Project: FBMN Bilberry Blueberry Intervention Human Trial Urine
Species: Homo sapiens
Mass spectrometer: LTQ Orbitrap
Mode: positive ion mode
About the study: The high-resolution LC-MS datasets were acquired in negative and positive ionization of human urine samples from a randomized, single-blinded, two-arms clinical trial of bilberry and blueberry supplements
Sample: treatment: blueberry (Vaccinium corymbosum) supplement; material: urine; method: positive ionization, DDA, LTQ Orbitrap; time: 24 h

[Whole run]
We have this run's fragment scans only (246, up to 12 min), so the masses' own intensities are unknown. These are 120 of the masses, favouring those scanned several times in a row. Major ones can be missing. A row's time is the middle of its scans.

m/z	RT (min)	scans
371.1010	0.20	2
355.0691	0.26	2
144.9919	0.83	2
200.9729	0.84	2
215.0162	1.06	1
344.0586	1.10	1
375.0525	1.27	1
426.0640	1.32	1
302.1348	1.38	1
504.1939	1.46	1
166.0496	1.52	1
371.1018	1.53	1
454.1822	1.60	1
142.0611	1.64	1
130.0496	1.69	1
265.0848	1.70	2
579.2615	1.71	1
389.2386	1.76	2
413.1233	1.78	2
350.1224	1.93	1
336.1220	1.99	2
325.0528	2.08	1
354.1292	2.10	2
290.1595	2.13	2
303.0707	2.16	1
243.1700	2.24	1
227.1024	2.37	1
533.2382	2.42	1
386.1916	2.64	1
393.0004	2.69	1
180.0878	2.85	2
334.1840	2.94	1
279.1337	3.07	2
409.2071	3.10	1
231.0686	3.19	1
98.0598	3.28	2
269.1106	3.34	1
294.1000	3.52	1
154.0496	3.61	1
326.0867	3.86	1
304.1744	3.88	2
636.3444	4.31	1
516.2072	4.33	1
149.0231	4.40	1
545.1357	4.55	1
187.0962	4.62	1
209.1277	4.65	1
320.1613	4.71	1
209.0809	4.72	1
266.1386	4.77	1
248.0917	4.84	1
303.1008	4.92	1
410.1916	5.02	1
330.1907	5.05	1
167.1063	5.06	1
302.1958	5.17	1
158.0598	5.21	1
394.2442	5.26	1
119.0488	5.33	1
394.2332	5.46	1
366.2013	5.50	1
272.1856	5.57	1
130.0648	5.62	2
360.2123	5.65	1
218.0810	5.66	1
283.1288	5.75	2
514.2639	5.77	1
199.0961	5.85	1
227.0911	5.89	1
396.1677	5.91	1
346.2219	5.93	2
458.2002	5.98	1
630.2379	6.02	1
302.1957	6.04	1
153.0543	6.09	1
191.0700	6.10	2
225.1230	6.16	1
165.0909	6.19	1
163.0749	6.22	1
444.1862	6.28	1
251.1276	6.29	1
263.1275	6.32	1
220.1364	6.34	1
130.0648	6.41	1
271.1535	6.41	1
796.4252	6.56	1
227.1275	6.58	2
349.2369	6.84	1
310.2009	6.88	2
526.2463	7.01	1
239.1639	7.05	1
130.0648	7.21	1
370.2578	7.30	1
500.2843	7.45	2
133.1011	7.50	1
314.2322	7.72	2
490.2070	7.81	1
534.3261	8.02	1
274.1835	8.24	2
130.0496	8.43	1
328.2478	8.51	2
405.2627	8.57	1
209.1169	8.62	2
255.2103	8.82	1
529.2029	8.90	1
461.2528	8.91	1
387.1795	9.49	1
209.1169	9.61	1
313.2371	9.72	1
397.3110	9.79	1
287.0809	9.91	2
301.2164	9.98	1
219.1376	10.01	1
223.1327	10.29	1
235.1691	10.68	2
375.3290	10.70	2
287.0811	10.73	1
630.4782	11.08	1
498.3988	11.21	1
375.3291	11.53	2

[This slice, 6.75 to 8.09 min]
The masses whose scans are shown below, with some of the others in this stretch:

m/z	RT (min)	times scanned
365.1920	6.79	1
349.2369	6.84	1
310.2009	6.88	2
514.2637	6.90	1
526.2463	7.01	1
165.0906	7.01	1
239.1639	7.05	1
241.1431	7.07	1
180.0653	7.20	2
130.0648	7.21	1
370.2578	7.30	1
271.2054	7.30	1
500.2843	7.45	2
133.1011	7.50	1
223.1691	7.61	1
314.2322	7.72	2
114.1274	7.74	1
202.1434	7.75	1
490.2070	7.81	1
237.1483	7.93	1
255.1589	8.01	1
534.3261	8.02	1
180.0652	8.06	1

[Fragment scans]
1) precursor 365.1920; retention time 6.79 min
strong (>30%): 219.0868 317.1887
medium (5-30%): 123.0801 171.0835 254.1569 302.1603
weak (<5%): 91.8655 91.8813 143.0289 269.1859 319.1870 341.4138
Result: Formula C16H32N2O3S2 ([M+H]+), rings plus double bonds: 2. No structure assigned.
Peak formulas, by exact mass: 123.0801: C8H11O+; 171.0835: C9H15OS+; 219.0868: C10H19OS2+; 254.1569: C14H24NOS+; 302.1603: C15H28NOS2+ (loss of CH5NO2); 317.1887: C15H29N2O3S+ (loss of CH4S)

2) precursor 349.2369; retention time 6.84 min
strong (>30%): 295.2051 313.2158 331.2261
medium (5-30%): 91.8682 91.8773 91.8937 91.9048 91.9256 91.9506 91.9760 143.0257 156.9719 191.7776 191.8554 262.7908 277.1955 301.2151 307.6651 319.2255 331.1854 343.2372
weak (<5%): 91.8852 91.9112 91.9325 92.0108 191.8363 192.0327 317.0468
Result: Likely formula C21H32O4 ([M+H]+, ion C21H33O4+). Estimated probability 0.70. Likely class: Steroids and steroid derivatives.
Possible structures for C21H32O4 [M+H]+ (probability): Alfadolone, CC12CC(=O)C3C(CCC4CC(O)CCC43C)C1CCC2C(=O)CO (0.24); CC(=O)C1(O)CCC2C3CCC4CC(O)CCC4(C)C3C(=O)CC21C (0.21); 3,17,20-trihydroxy-pregn-5-en-11-one, CC(O)C1(O)CCC2C3CC=C4CC(O)CCC4(C)C3C(=O)CC21C (0.10); none of these (0.45)
Peak formulas, by exact mass: 295.2051: C21H27O+ (loss of 3 H2O); 301.2151: C20H29O2+ (loss of CH4O2); 313.2158: C21H29O2+ (loss of 2 H2O); 319.2255: C20H31O3+ (loss of CH2O); 331.2261: C21H31O3+ (loss of H2O)

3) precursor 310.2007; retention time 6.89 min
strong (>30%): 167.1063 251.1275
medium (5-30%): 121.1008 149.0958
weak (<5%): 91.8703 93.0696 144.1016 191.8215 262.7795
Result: Composition C17H28NO4+; not identified further. Estimated probability 0.99.
Peak formulas, by exact mass: 121.1008: C9H13+; 149.0958: C10H13O+; 167.1063: C10H15O2+; 251.1275: C14H19O4+ (loss of C3H9N)

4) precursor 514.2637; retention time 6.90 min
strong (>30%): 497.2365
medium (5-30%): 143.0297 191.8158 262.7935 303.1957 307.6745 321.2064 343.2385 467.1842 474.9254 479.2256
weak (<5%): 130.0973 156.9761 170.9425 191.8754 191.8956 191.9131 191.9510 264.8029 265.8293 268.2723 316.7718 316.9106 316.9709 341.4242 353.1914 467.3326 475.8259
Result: Ion formula probably C25H40NO10+. Estimated probability 0.60.
Peak formulas, by exact mass: 303.1957: C19H27O3+; 321.2064: C19H29O4+; 479.2256: C25H35O9+ (loss of H2O + NH3); 497.2365: C25H37O10+ (loss of NH3)

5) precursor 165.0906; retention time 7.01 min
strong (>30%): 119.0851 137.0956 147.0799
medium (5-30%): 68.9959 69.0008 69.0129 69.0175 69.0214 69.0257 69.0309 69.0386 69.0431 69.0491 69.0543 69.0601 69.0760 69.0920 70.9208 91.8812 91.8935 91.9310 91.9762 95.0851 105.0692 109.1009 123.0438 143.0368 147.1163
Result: Likely formula C10H12O2 ([M+H]+, ion C10H13O2+). Estimated probability 0.79.
Peak formulas, by exact mass: 95.0851: C7H11+ (loss of C3H2O2); 105.0692: C8H9+ (loss of C2H4O2); 109.1009: C8H13+ (loss of C2O2); 119.0851: C9H11+ (loss of CH2O2); 123.0438: C7H7O2+ (loss of C3H6); 137.0956: C9H13O+ (loss of CO); 147.0799: C10H11O+ (loss of H2O)

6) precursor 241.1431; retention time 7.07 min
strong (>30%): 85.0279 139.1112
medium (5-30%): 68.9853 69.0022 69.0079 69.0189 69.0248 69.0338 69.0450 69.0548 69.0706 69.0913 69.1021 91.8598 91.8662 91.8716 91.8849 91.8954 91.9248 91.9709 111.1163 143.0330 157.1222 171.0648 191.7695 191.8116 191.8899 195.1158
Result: Ion formula probably C13H21O4+. Estimated probability 0.63.
Peak formulas, by exact mass: 69.0338: C4H5O+; 69.0706: C5H9+; 85.0279: C4H5O2+; 111.1163: C8H15+; 139.1112: C9H15O+; 143.0330: C6H7O4+ (loss of C7H14); 157.1222: C9H17O2+ (loss of C4H4O2); 171.0648: C8H11O4+ (loss of C5H10)

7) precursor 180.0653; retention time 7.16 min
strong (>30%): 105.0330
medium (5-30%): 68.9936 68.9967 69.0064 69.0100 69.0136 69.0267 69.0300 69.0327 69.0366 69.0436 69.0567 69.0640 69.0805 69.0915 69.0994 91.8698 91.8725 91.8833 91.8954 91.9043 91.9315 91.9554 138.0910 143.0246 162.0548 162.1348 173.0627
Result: Tentatively Hippuric acid, O=C(O)CNC(=O)c1ccccc1 (C9H9NO3, [M+H]+). Much of the strong signal is not assigned to this ion.

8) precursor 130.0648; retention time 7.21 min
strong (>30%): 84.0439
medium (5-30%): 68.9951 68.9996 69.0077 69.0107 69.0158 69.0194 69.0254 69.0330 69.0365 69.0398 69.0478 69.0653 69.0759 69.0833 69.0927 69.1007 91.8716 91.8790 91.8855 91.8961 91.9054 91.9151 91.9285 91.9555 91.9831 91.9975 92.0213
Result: No formula scored well. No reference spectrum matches.

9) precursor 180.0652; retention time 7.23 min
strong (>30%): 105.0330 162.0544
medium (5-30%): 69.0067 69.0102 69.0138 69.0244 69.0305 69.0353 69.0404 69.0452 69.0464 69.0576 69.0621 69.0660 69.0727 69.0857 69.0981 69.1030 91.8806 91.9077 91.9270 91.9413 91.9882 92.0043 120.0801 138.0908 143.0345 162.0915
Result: Tentatively Hippuric acid, O=C(O)CNC(=O)c1ccccc1 (C9H9NO3, [M+H]+). Much of the strong signal is not assigned to this ion.

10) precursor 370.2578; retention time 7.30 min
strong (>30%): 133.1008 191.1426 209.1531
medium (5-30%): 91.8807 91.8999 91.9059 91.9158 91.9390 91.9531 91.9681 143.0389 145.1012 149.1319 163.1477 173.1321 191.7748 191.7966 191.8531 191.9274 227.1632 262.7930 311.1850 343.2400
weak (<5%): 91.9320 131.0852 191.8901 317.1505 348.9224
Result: Composition C20H36NO5+; not identified further. Estimated probability 0.92.
Peak formulas, by exact mass: 131.0852: C10H11+; 133.1008: C10H13+; 145.1012: C11H13+; 149.1319: C11H17+; 163.1477: C12H19+; 173.1321: C13H17+; 191.1426: C13H19O+; 209.1531: C13H21O2+; 227.1632: C13H23O3+; 311.1850: C17H27O5+ (loss of C3H9N)

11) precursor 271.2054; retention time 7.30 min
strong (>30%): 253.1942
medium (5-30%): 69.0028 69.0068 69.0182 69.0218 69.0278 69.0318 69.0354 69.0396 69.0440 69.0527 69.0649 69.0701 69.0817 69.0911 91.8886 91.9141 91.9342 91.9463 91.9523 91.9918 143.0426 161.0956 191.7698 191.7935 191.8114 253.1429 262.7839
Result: Ion formula probably C19H27O+. Much of the strong signal is not assigned to this ion.

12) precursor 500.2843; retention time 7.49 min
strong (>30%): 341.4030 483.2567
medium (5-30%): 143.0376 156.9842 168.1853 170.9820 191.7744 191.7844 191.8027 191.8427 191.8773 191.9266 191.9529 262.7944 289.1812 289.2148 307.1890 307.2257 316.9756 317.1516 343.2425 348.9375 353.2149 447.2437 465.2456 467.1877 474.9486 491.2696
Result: Likely formula C25H38O9 ([M+NH4]+, ion C25H42NO9+). Estimated probability 0.90. Likely class: Steroids and steroid derivatives. A better scan would help confirm this.
Possible structures for C25H38O9 [M+NH4]+ (probability): 11-beta-hydroxyandrosterone-3-glucuronide, CC12CC(O)C3C(CCC4CC(OC5OC(C(=O)O)C(O)C(O)C5O)CCC43C)C1CCC2=O (0.26); CC12CC(O)C3C(CCC4CC(OC(=O)C(O)C(O)C(O)C(O)C=O)CCC43C)C1CCC2=O (0.04); none of these (0.70)
Peak formulas, by exact mass: 289.2148: C19H29O2+; 307.1890: C18H27O4+; 307.2257: C19H31O3+; 353.2149: C16H33O8+; 465.2456: C25H37O8+ (loss of H2O + NH3); 483.2567: C25H39O9+ (loss of NH3)

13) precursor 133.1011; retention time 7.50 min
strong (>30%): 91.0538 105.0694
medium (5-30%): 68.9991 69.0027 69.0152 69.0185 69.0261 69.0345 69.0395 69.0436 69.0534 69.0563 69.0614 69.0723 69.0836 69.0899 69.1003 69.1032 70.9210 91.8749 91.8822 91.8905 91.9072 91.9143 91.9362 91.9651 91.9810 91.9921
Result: Composition C10H13+; not identified further. Much of the strong signal is not assigned to this ion.

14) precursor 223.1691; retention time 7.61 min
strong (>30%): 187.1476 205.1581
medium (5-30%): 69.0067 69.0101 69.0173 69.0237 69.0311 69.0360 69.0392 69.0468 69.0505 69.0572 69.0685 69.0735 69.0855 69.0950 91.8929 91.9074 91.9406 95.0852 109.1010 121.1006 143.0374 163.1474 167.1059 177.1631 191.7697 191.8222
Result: Likely formula C14H22O2 ([M+H]+, ion C14H23O2+). Estimated probability 0.79.
Possible structures for C14H22O2 [M+H]+ (probability): 5-[(4-propan-2-ylcyclohexen-1-yl)methyl]oxolan-2-one, CC(C)C1CC=C(CC2CCC(=O)O2)CC1 (0.15); CC1(C)CCCC2C3CC(=O)OC3CCC21 (0.12); 5-[2-(4-methylcyclohex-3-en-1-yl)propyl]oxolan-2-one, CC1=CCC(C(C)CC2CCC(=O)O2)CC1 (0.10); none of these (0.63)
Peak formulas, by exact mass: 95.0852: C7H11+; 109.1010: C8H13+; 121.1006: C9H13+; 163.1474: C12H19+ (loss of C2H4O2); 167.1059: C10H15O2+ (loss of C4H8); 177.1631: C13H21+ (loss of CH2O2); 187.1476: C14H19+ (loss of 2 H2O); 205.1581: C14H21O+ (loss of H2O)

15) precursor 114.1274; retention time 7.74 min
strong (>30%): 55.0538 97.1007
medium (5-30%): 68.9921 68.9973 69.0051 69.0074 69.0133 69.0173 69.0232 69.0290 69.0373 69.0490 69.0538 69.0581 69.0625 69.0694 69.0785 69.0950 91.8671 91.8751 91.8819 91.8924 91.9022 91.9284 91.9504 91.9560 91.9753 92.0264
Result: Composition C7H16N+; not identified further. Estimated probability 1.00.
Peak formulas, by exact mass: 55.0538: C4H7+ (loss of C3H9N); 69.0694: C5H9+ (loss of C2H7N); 97.1007: C7H13+ (loss of NH3)

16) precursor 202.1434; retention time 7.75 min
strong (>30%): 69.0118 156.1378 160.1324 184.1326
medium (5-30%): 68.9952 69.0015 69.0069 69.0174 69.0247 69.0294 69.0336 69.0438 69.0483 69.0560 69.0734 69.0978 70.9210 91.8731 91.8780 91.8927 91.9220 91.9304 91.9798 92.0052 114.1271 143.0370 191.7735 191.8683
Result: Likely formula C10H19NO3 ([M+H]+, ion C10H20NO3+). Much of the strong signal is not assigned to this ion.

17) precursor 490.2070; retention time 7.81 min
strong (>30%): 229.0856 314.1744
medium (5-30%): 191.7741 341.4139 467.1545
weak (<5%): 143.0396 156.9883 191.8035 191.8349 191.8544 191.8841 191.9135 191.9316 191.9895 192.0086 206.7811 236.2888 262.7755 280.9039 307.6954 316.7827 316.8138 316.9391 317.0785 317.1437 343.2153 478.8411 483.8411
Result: Ion formula probably C25H32NO9+. Estimated probability 0.70.
Peak formulas, by exact mass: 229.0856: C14H13O3+; 314.1744: C19H24NO3+

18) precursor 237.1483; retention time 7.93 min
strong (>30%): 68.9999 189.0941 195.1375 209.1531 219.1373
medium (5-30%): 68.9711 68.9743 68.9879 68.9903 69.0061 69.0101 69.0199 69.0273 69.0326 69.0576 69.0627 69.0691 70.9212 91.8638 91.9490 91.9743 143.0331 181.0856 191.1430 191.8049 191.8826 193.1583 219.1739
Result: Composition C14H21O3+; not identified further. Much of the strong signal is not assigned to this ion.

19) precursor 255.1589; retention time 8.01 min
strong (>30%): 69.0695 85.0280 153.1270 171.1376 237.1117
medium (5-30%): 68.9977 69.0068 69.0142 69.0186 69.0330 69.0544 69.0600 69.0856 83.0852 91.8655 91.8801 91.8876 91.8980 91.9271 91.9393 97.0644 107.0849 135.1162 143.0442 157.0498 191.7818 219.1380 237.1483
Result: Likely formula C14H22O4 ([M+H]+, ion C14H23O4+). Estimated probability 0.71.
Peak formulas, by exact mass: 68.9977: C3HO2+; 69.0330: C4H5O+; 69.0695: C5H9+; 83.0852: C6H11+; 85.0280: C4H5O2+; 97.0644: C6H9O+; 107.0849: C8H11+; 135.1162: C10H15+; 153.1270: C10H17O+; 157.0498: C7H9O4+ (loss of C7H14); 171.1376: C10H19O2+ (loss of C4H4O2); 219.1380: C14H19O2+ (loss of 2 H2O); 237.1483: C14H21O3+ (loss of H2O)

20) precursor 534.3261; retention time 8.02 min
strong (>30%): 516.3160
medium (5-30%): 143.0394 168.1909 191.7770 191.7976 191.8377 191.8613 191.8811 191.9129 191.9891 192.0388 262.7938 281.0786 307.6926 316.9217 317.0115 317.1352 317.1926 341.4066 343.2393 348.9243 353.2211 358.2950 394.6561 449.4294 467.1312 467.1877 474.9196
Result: Neutral losses: H2O to 516.3160, C6H8O6 to 358.2950. Candidate ion formulas, none certain: C26H48NO10+ 0.28. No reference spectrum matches.

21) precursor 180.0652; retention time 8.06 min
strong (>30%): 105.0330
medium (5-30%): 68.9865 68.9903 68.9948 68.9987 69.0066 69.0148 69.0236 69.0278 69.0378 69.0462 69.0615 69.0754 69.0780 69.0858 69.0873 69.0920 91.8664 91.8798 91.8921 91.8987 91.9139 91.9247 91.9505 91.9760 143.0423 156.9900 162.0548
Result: Tentatively Hippuric acid, O=C(O)CNC(=O)c1ccccc1 (C9H9NO3, [M+H]+). Much of the strong signal is not assigned to this ion.

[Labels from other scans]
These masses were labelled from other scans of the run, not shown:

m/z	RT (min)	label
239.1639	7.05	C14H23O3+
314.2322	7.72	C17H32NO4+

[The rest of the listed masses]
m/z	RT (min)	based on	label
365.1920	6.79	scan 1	probably C16H32N2O3S2 [M+H]+
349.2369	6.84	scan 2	probably C21H32O4 [M+H]+
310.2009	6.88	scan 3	C17H28NO4+
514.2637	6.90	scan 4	tentatively C25H40NO10+
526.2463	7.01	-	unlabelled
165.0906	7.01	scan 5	probably C10H12O2 [M+H]+
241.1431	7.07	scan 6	tentatively C13H21O4+
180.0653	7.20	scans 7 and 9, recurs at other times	tentatively Hippuric acid, C9H9NO3 [M+H]+ (the spectrum may be mixed) (perhaps background, or a peak's tail)
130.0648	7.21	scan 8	unlabelled
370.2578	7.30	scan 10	C20H36NO5+
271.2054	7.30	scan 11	tentatively C19H27O+ (the spectrum may be mixed)
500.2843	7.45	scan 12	probably C25H38O9 [M+NH4]+
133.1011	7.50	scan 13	probably C10H13+ (the spectrum may be mixed)
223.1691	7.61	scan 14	probably C14H22O2 [M+H]+
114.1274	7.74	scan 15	C7H16N+
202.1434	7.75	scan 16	probably C10H19NO3 [M+H]+ (the spectrum may be mixed)
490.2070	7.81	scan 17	tentatively C25H32NO9+
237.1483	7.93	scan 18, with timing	probably [M+H-H2O]+ of the molecule that gives 255.1589 (C14H22O4)
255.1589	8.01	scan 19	probably C14H22O4 [M+H]+
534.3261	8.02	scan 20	unlabelled
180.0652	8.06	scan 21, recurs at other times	tentatively Hippuric acid, C9H9NO3 [M+H]+ (the spectrum may be mixed) (perhaps background, or a peak's tail)

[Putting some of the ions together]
- At 8.01 min, 2 masses probably come from one molecule, C14H22O4: 255.1589 [M+H]+ and 237.1483 [M+H-H2O]+.